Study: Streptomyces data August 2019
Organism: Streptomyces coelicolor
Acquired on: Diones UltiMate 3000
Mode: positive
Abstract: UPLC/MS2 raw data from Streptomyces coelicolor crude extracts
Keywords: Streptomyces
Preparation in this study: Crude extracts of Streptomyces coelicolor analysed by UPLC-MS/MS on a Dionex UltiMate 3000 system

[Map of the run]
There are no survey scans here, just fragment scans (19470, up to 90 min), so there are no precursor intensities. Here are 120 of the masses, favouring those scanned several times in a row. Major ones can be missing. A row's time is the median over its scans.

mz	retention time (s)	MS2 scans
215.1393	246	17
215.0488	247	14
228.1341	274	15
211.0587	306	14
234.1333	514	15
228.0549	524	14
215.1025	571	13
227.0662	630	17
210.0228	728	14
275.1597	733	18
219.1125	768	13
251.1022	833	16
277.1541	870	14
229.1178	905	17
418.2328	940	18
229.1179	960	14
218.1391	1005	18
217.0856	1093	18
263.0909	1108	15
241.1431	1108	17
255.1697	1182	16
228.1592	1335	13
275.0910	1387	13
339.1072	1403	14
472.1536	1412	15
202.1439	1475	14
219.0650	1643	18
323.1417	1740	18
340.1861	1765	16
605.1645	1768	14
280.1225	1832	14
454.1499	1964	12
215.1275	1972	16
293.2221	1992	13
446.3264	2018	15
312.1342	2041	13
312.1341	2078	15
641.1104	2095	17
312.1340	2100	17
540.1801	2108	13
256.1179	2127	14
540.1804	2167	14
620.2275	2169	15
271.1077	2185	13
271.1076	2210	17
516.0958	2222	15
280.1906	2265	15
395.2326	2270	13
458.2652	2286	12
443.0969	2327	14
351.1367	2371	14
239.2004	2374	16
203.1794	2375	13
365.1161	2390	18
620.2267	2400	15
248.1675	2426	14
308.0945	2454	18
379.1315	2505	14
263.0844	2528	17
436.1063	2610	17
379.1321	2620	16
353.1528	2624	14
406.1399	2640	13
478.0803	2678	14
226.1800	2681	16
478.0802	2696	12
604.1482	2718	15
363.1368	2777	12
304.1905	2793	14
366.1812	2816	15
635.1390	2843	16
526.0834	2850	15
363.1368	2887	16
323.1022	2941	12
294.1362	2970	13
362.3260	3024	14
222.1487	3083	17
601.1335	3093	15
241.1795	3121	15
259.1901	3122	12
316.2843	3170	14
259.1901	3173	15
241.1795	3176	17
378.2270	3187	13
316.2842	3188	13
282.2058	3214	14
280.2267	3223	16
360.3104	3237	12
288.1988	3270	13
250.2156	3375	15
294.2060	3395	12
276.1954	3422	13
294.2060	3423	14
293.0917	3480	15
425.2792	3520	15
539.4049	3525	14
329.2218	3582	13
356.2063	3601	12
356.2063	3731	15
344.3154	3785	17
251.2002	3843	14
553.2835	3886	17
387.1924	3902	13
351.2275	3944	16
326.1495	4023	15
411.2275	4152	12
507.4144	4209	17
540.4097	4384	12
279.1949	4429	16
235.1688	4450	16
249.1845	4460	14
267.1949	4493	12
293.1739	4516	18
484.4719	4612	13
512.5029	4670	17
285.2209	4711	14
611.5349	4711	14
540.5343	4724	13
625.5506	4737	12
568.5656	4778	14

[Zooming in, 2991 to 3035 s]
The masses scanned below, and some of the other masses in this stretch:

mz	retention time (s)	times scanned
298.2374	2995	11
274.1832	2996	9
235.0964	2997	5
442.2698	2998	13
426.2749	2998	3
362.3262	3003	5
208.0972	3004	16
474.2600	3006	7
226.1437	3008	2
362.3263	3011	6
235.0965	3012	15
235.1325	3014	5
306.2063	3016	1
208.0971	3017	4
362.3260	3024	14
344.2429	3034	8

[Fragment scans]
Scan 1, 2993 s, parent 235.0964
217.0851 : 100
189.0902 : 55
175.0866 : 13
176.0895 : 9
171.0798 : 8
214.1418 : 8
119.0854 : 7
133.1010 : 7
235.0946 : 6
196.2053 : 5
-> Fragments: 217.0851 C13H13O3+, 189.0902 C12H13O2+. C13H15O4+; most likely C13H14O4 as [M+H]+. No structure assigned. Confidence 0.92.

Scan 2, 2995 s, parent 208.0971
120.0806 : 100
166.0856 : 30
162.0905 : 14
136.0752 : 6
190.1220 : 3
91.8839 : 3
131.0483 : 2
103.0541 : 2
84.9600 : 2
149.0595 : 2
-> Neutral losses: C2H2O (ketene) to 166.0856, CH2O2 (formic acid (or H2O + CO)) to 162.0905. Characteristic ions: 120.0806 phenylalanine immonium. Neutral formula C11H13NO3 ([M+H]+); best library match N-acetylphenylalanine, SMILES CC(=O)NC(Cc1ccccc1)C(=O)O.

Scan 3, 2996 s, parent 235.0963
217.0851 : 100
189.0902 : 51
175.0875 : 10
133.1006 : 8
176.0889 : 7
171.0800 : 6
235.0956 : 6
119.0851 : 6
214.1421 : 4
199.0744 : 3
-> Fragment formulas: 217.0851 C13H13O3+, 189.0902 C12H13O2+, 171.0800 C12H11O+, 133.1006 C10H13+, 119.0851 C9H11+. C13H15O4+; most likely C13H14O4 as [M+H]+. No structure assigned. Confidence 0.94.

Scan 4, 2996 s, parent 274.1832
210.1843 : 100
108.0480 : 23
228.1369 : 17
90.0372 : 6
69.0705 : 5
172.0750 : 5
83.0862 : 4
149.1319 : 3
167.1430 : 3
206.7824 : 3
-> Formula candidates: C14H28NO2S+, score 0.76. The first would be C14H27NO2S as [M+H]+. Assuming C14H28NO2S+: assigned product ions: 210.1843 C13H24NO+, 108.0480 C3H10NOS+, 90.0372 C3H8NS+, 69.0705 C5H9+.

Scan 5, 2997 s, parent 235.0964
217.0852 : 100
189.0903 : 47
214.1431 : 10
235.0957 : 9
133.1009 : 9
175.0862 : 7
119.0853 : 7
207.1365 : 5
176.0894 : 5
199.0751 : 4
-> Fragment formulas: 217.0852 C13H13O3+, 189.0903 C12H13O2+, 133.1009 C10H13+. C13H15O4+; most likely C13H14O4 as [M+H]+. No structure assigned. Confidence 0.93.

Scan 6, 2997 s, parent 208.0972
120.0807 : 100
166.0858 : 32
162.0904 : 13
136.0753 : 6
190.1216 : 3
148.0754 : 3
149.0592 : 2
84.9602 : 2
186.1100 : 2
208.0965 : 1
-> The precursor loses C2H2O (ketene) to 166.0858. Diagnostic: 120.0807 phenylalanine immonium. Neutral formula C11H13NO3 ([M+H]+); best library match N-acetylphenylalanine, SMILES CC(=O)NC(Cc1ccccc1)C(=O)O.

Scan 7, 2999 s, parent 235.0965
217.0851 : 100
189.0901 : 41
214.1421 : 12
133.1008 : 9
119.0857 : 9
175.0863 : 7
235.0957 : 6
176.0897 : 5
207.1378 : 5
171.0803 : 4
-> Assigned product ions: 217.0851 C13H13O3+, 189.0901 C12H13O2+, 133.1008 C10H13+, 119.0857 C9H11+. C13H15O4+; most likely C13H14O4 as [M+H]+. No structure assigned. Confidence 0.93.

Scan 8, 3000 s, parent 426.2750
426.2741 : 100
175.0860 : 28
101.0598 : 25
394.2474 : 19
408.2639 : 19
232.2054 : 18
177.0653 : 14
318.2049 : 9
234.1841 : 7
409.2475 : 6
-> Assigned ions: 408.2639 C25H34N3O2+, 394.2474 C24H32N3O2+, 175.0860 C10H11N2O+, 101.0598 C5H9O2+. C25H36N3O3+; most likely C25H35N3O3 as [M+H]+. No structure assigned. Confidence 0.86.

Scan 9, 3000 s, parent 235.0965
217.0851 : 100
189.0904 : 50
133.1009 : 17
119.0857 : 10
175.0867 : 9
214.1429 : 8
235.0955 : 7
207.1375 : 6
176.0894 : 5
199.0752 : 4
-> Fragments: 217.0851 C13H13O3+, 189.0904 C12H13O2+, 133.1009 C10H13+, 119.0857 C9H11+. C13H15O4+; most likely C13H14O4 as [M+H]+. No structure assigned. Confidence 0.92.

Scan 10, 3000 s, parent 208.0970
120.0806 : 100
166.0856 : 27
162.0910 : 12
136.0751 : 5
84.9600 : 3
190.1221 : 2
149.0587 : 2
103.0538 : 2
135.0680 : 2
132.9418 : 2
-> Fragments: 166.0856 C9H12NO2+, 162.0910 C10H12NO+, 149.0587 C9H9O2+, 120.0806 C8H10N+. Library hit: N-acetylphenylalanine; C11H13NO3; [M+H]+; CC(=O)NC(Cc1ccccc1)C(=O)O.

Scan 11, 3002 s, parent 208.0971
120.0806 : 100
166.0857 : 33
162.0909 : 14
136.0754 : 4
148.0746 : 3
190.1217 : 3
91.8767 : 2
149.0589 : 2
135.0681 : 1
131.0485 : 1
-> Assigned product ions: 166.0857 C9H12NO2+, 162.0909 C10H12NO+, 149.0589 C9H9O2+, 120.0806 C8H10N+. Level 2: N-acetylphenylalanine | C11H13NO3 | [M+H]+ | CC(=O)NC(Cc1ccccc1)C(=O)O

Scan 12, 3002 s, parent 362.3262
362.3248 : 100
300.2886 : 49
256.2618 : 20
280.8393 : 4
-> Assigned product ions: 300.2886 C18H38NO2+, 256.2618 C16H34NO+. Composition C20H44NO4+; not identified further. Confidence 0.94.
Possible structures for C20H43NO4 [M+H]+ (probability): CCCCCCCCCCCCN(CCOCCO)CCOCCO: 0.15; CC(C)CCCCCCCCCCOCCC[N+]([O-])(CCO)CCO: 0.03; not listed: 0.82

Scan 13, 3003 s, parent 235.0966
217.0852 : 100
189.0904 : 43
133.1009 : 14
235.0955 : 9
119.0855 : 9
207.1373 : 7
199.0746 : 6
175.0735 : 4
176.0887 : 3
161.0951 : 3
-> Assigned product ions: 217.0852 C13H13O3+, 189.0904 C12H13O2+, 133.1009 C10H13+, 119.0855 C9H11+. C13H15O4+; most likely C13H14O4 as [M+H]+. No structure assigned. Confidence 0.94.

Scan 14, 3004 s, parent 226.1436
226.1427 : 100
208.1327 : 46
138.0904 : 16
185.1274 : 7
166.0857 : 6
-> Fragments: 208.1327 C12H18NO2+, 138.0904 C8H12NO+. C12H20NO3+; most likely C12H19NO3 as [M+H]+. No structure assigned. Confidence 0.97.

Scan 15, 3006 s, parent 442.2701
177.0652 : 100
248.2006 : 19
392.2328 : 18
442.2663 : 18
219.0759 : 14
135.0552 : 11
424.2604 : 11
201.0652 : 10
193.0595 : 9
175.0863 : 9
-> Fragments: 248.2006 C16H26NO+, 177.0652 C9H9N2O2+. C25H36N3O4+; most likely C25H35N3O4 as [M+H]+. No structure assigned. Confidence 0.72.

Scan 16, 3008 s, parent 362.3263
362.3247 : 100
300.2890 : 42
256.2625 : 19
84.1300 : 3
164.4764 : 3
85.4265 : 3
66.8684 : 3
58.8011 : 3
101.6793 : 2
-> Fragment formulas: 300.2890 C18H38NO2+, 256.2625 C16H34NO+. C20H44NO4+; most likely C20H43NO4 as [M+H]+. No structure assigned. Confidence 0.87.
Possible structures for C20H43NO4 [M+H]+ (probability): CCCCCCCCCCCCN(CCOCCO)CCOCCO: 0.36; not listed: 0.64

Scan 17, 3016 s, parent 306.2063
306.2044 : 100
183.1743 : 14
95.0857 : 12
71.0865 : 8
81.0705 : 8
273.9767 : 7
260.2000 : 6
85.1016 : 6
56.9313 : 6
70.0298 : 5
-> Peaks explained: 183.1743 C12H23O+, 95.0857 C7H11+. C18H28NO3+; most likely C18H27NO3 as [M+H]+. No structure assigned. Confidence 0.94.
Possible structures for C18H27NO3 [M+H]+ (probability): CCCCCCCCCCCC(=O)NC1=CC(=O)C=CC1=O (in silico): 0.08; CCCCCCCCCCCC(=O)c1ccc(C(=O)O)nc1 (in silico): 0.03; not listed: 0.89

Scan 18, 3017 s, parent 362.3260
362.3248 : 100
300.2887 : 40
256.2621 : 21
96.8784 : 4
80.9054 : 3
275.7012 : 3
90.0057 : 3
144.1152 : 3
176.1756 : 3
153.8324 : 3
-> Assigned product ions: 300.2887 C18H38NO2+, 256.2621 C16H34NO+. Tentative composition C20H44NO4+. Confidence 0.73.
Possible structures for C20H43NO4 [M+H]+ (probability): CCCCCCCCCCCCN(CCOCCO)CCOCCO: 0.14; not listed: 0.86

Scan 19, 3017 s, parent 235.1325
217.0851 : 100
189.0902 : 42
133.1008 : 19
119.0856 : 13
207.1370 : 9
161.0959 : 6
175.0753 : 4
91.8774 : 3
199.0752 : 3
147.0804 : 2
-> Assigned product ions: 189.0902 C12H13O2+, 133.1008 C10H13+, 119.0856 C9H11+. C14H19O3+; most likely C14H18O3 as [M+H]+. No structure assigned. Much of the strong signal is not assigned to this ion.

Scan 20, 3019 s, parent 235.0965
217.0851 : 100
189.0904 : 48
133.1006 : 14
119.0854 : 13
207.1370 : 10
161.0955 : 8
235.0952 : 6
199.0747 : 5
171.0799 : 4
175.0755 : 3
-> Fragment formulas: 217.0851 C13H13O3+, 199.0747 C13H11O2+, 189.0904 C12H13O2+, 161.0955 C11H13O+, 133.1006 C10H13+, 119.0854 C9H11+. C13H15O4+; most likely C13H14O4 as [M+H]+. No structure assigned. Confidence 0.93.

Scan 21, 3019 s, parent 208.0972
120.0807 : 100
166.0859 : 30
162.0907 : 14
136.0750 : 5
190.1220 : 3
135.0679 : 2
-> [M+H]+ of C11H13NO3; best candidate, uncertain: N-acetylphenylalanine, CC(=O)NC(Cc1ccccc1)C(=O)O. Confidence 0.61.
Possible structures for C11H13NO3 [M+H]+ (probability): N-acetylphenylalanine, CC(=O)NC(Cc1ccccc1)C(=O)O: 0.61; not listed: 0.39

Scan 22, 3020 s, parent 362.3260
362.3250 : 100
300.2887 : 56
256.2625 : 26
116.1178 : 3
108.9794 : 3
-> Peaks explained: 300.2887 C18H38NO2+, 256.2625 C16H34NO+. Composition C20H44NO4+; not identified further. Confidence 0.93.
Possible structures for C20H43NO4 [M+H]+ (probability): CCCCCCCCCCCCN(CCOCCO)CCOCCO: 0.16; not listed: 0.84

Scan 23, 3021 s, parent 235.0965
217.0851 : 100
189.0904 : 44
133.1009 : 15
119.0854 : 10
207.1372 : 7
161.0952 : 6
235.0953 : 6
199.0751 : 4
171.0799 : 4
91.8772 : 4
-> Fragments: 217.0851 C13H13O3+, 189.0904 C12H13O2+, 133.1009 C10H13+, 119.0854 C9H11+. C13H15O4+; most likely C13H14O4 as [M+H]+. No structure assigned. Confidence 0.94.

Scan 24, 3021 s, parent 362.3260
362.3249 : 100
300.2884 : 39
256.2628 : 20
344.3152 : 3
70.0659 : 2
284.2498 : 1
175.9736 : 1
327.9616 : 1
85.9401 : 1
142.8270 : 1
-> Peaks explained: 344.3152 C20H42NO3+, 300.2884 C18H38NO2+, 256.2628 C16H34NO+, 70.0659 C4H8N+. C20H44NO4+; most likely C20H43NO4 as [M+H]+. No structure assigned. Confidence 0.86.
Possible structures for C20H43NO4 [M+H]+ (probability): CCCCCCCCCCCCN(CCOCCO)CCOCCO: 0.36; not listed: 0.64

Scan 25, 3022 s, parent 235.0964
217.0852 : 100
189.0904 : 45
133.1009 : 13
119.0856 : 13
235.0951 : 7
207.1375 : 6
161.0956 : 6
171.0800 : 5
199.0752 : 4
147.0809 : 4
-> Assigned product ions: 217.0852 C13H13O3+, 189.0904 C12H13O2+, 171.0800 C12H11O+, 161.0956 C11H13O+, 133.1009 C10H13+, 119.0856 C9H11+. C13H15O4+; most likely C13H14O4 as [M+H]+. No structure assigned. Confidence 0.93.

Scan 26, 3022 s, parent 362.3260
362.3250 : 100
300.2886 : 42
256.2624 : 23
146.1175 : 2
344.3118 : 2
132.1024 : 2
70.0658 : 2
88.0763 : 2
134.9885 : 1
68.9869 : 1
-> Fragment formulas: 300.2886 C18H38NO2+, 256.2624 C16H34NO+, 146.1175 C7H16NO2+. Tentatively CCCCCCCCCCCCN(CCOCCO)CCOCCO or a related isomer (C20H43NO4, [M+H]+). Confidence 0.52.
Possible structures for C20H43NO4 [M+H]+ (probability): CCCCCCCCCCCCN(CCOCCO)CCOCCO: 0.39; not listed: 0.61

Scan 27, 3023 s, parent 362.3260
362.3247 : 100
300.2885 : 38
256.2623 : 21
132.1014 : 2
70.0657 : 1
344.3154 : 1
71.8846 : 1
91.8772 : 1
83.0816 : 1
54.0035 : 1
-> Peaks explained: 300.2885 C18H38NO2+, 256.2623 C16H34NO+, 132.1014 C6H14NO2+. Tentatively CCCCCCCCCCCCN(CCOCCO)CCOCCO or a related isomer (C20H43NO4, [M+H]+). Confidence 0.52.
Possible structures for C20H43NO4 [M+H]+ (probability): CCCCCCCCCCCCN(CCOCCO)CCOCCO: 0.38; not listed: 0.62

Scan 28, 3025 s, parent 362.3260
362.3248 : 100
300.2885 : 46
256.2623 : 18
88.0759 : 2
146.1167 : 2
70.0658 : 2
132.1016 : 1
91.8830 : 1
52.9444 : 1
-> Fragment formulas: 300.2885 C18H38NO2+, 256.2623 C16H34NO+, 88.0759 C4H10NO+. Tentatively CCCCCCCCCCCCN(CCOCCO)CCOCCO or a related isomer (C20H43NO4, [M+H]+). Confidence 0.52.
Possible structures for C20H43NO4 [M+H]+ (probability): CCCCCCCCCCCCN(CCOCCO)CCOCCO: 0.39; not listed: 0.61

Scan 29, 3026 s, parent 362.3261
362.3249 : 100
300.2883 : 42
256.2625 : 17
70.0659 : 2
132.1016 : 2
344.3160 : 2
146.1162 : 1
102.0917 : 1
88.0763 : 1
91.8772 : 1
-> Fragment formulas: 300.2883 C18H38NO2+, 256.2625 C16H34NO+, 70.0659 C4H8N+. Tentatively CCCCCCCCCCCCN(CCOCCO)CCOCCO or a related isomer (C20H43NO4, [M+H]+). Confidence 0.52. Likely class: Organonitrogen compounds.
Possible structures for C20H43NO4 [M+H]+ (probability): CCCCCCCCCCCCN(CCOCCO)CCOCCO: 0.39; not listed: 0.61

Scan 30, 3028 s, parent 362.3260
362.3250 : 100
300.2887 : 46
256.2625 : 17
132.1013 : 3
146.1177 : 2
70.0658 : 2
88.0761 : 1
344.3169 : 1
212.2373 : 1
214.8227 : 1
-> Fragments: 300.2887 C18H38NO2+, 256.2625 C16H34NO+. Tentatively CCCCCCCCCCCCN(CCOCCO)CCOCCO or a related isomer (C20H43NO4, [M+H]+). Confidence 0.52.
Possible structures for C20H43NO4 [M+H]+ (probability): CCCCCCCCCCCCN(CCOCCO)CCOCCO: 0.39; not listed: 0.61

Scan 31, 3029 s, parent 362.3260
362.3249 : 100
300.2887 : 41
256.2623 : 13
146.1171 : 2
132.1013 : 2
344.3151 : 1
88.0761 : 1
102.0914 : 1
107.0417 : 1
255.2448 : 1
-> Peaks explained: 300.2887 C18H38NO2+, 256.2623 C16H34NO+, 146.1171 C7H16NO2+, 132.1013 C6H14NO2+. Tentatively CCCCCCCCCCCCN(CCOCCO)CCOCCO or a related isomer (C20H43NO4, [M+H]+). Confidence 0.52.
Possible structures for C20H43NO4 [M+H]+ (probability): CCCCCCCCCCCCN(CCOCCO)CCOCCO: 0.38; not listed: 0.62

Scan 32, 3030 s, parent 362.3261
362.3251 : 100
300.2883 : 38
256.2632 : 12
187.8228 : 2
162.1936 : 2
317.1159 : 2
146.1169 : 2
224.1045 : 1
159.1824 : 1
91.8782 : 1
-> C20H44NO4+; most likely C20H43NO4 as [M+H]+. No structure assigned. A better scan would help confirm this. Confidence 0.81.
Possible structures for C20H43NO4 [M+H]+ (probability): CCCCCCCCCCCCN(CCOCCO)CCOCCO: 0.39; not listed: 0.61

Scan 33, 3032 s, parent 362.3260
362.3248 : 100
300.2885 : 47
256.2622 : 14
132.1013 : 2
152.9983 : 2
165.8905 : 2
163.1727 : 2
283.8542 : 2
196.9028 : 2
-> Peaks explained: 300.2885 C18H38NO2+, 256.2622 C16H34NO+, 132.1013 C6H14NO2+. C20H44NO4+; most likely C20H43NO4 as [M+H]+. No structure assigned. Confidence 0.86.
Possible structures for C20H43NO4 [M+H]+ (probability): CCCCCCCCCCCCN(CCOCCO)CCOCCO: 0.36; not listed: 0.64

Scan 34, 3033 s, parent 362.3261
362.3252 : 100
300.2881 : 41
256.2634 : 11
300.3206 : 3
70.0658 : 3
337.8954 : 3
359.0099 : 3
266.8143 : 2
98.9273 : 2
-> Assigned ions: 300.2881 C18H38NO2+, 256.2634 C16H34NO+, 70.0658 C4H8N+. C20H44NO4+; most likely C20H43NO4 as [M+H]+. No structure assigned. Confidence 0.84.
Possible structures for C20H43NO4 [M+H]+ (probability): CCCCCCCCCCCCN(CCOCCO)CCOCCO: 0.48; not listed: 0.52

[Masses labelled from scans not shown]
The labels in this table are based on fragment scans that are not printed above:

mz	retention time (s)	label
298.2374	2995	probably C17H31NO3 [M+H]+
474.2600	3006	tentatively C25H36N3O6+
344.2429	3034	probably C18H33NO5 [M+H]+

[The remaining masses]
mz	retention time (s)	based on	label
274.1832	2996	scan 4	unlabelled
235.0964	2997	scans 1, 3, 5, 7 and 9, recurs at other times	probably C13H14O4 [M+H]+ (perhaps background, or a peak's tail)
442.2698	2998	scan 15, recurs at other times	probably C25H35N3O4 [M+H]+ (perhaps background, or a peak's tail)
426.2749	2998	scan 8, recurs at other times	probably C25H35N3O3 [M+H]+ (perhaps background, or a peak's tail)
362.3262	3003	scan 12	C20H44NO4+
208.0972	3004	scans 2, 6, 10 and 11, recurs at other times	putatively N-acetylphenylalanine, C11H13NO3 [M+H]+ (perhaps background, or a peak's tail)
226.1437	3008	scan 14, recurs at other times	probably C12H19NO3 [M+H]+ (perhaps background, or a peak's tail)
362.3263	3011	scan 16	probably C20H43NO4 [M+H]+
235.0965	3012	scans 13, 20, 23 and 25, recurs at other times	probably C13H14O4 [M+H]+ (perhaps background, or a peak's tail)
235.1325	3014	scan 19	probably C14H18O3 [M+H]+ (the spectrum may be mixed)
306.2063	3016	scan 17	probably C18H27NO3 [M+H]+
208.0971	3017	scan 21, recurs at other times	tentatively N-acetylphenylalanine, C11H13NO3 [M+H]+ (perhaps background, or a peak's tail)
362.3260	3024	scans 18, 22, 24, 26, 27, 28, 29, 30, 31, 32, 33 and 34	tentatively CCCCCCCCCCCCN(CCOCCO)CCOCCO or an isomer, C20H43NO4 [M+H]+, usually a lab contaminant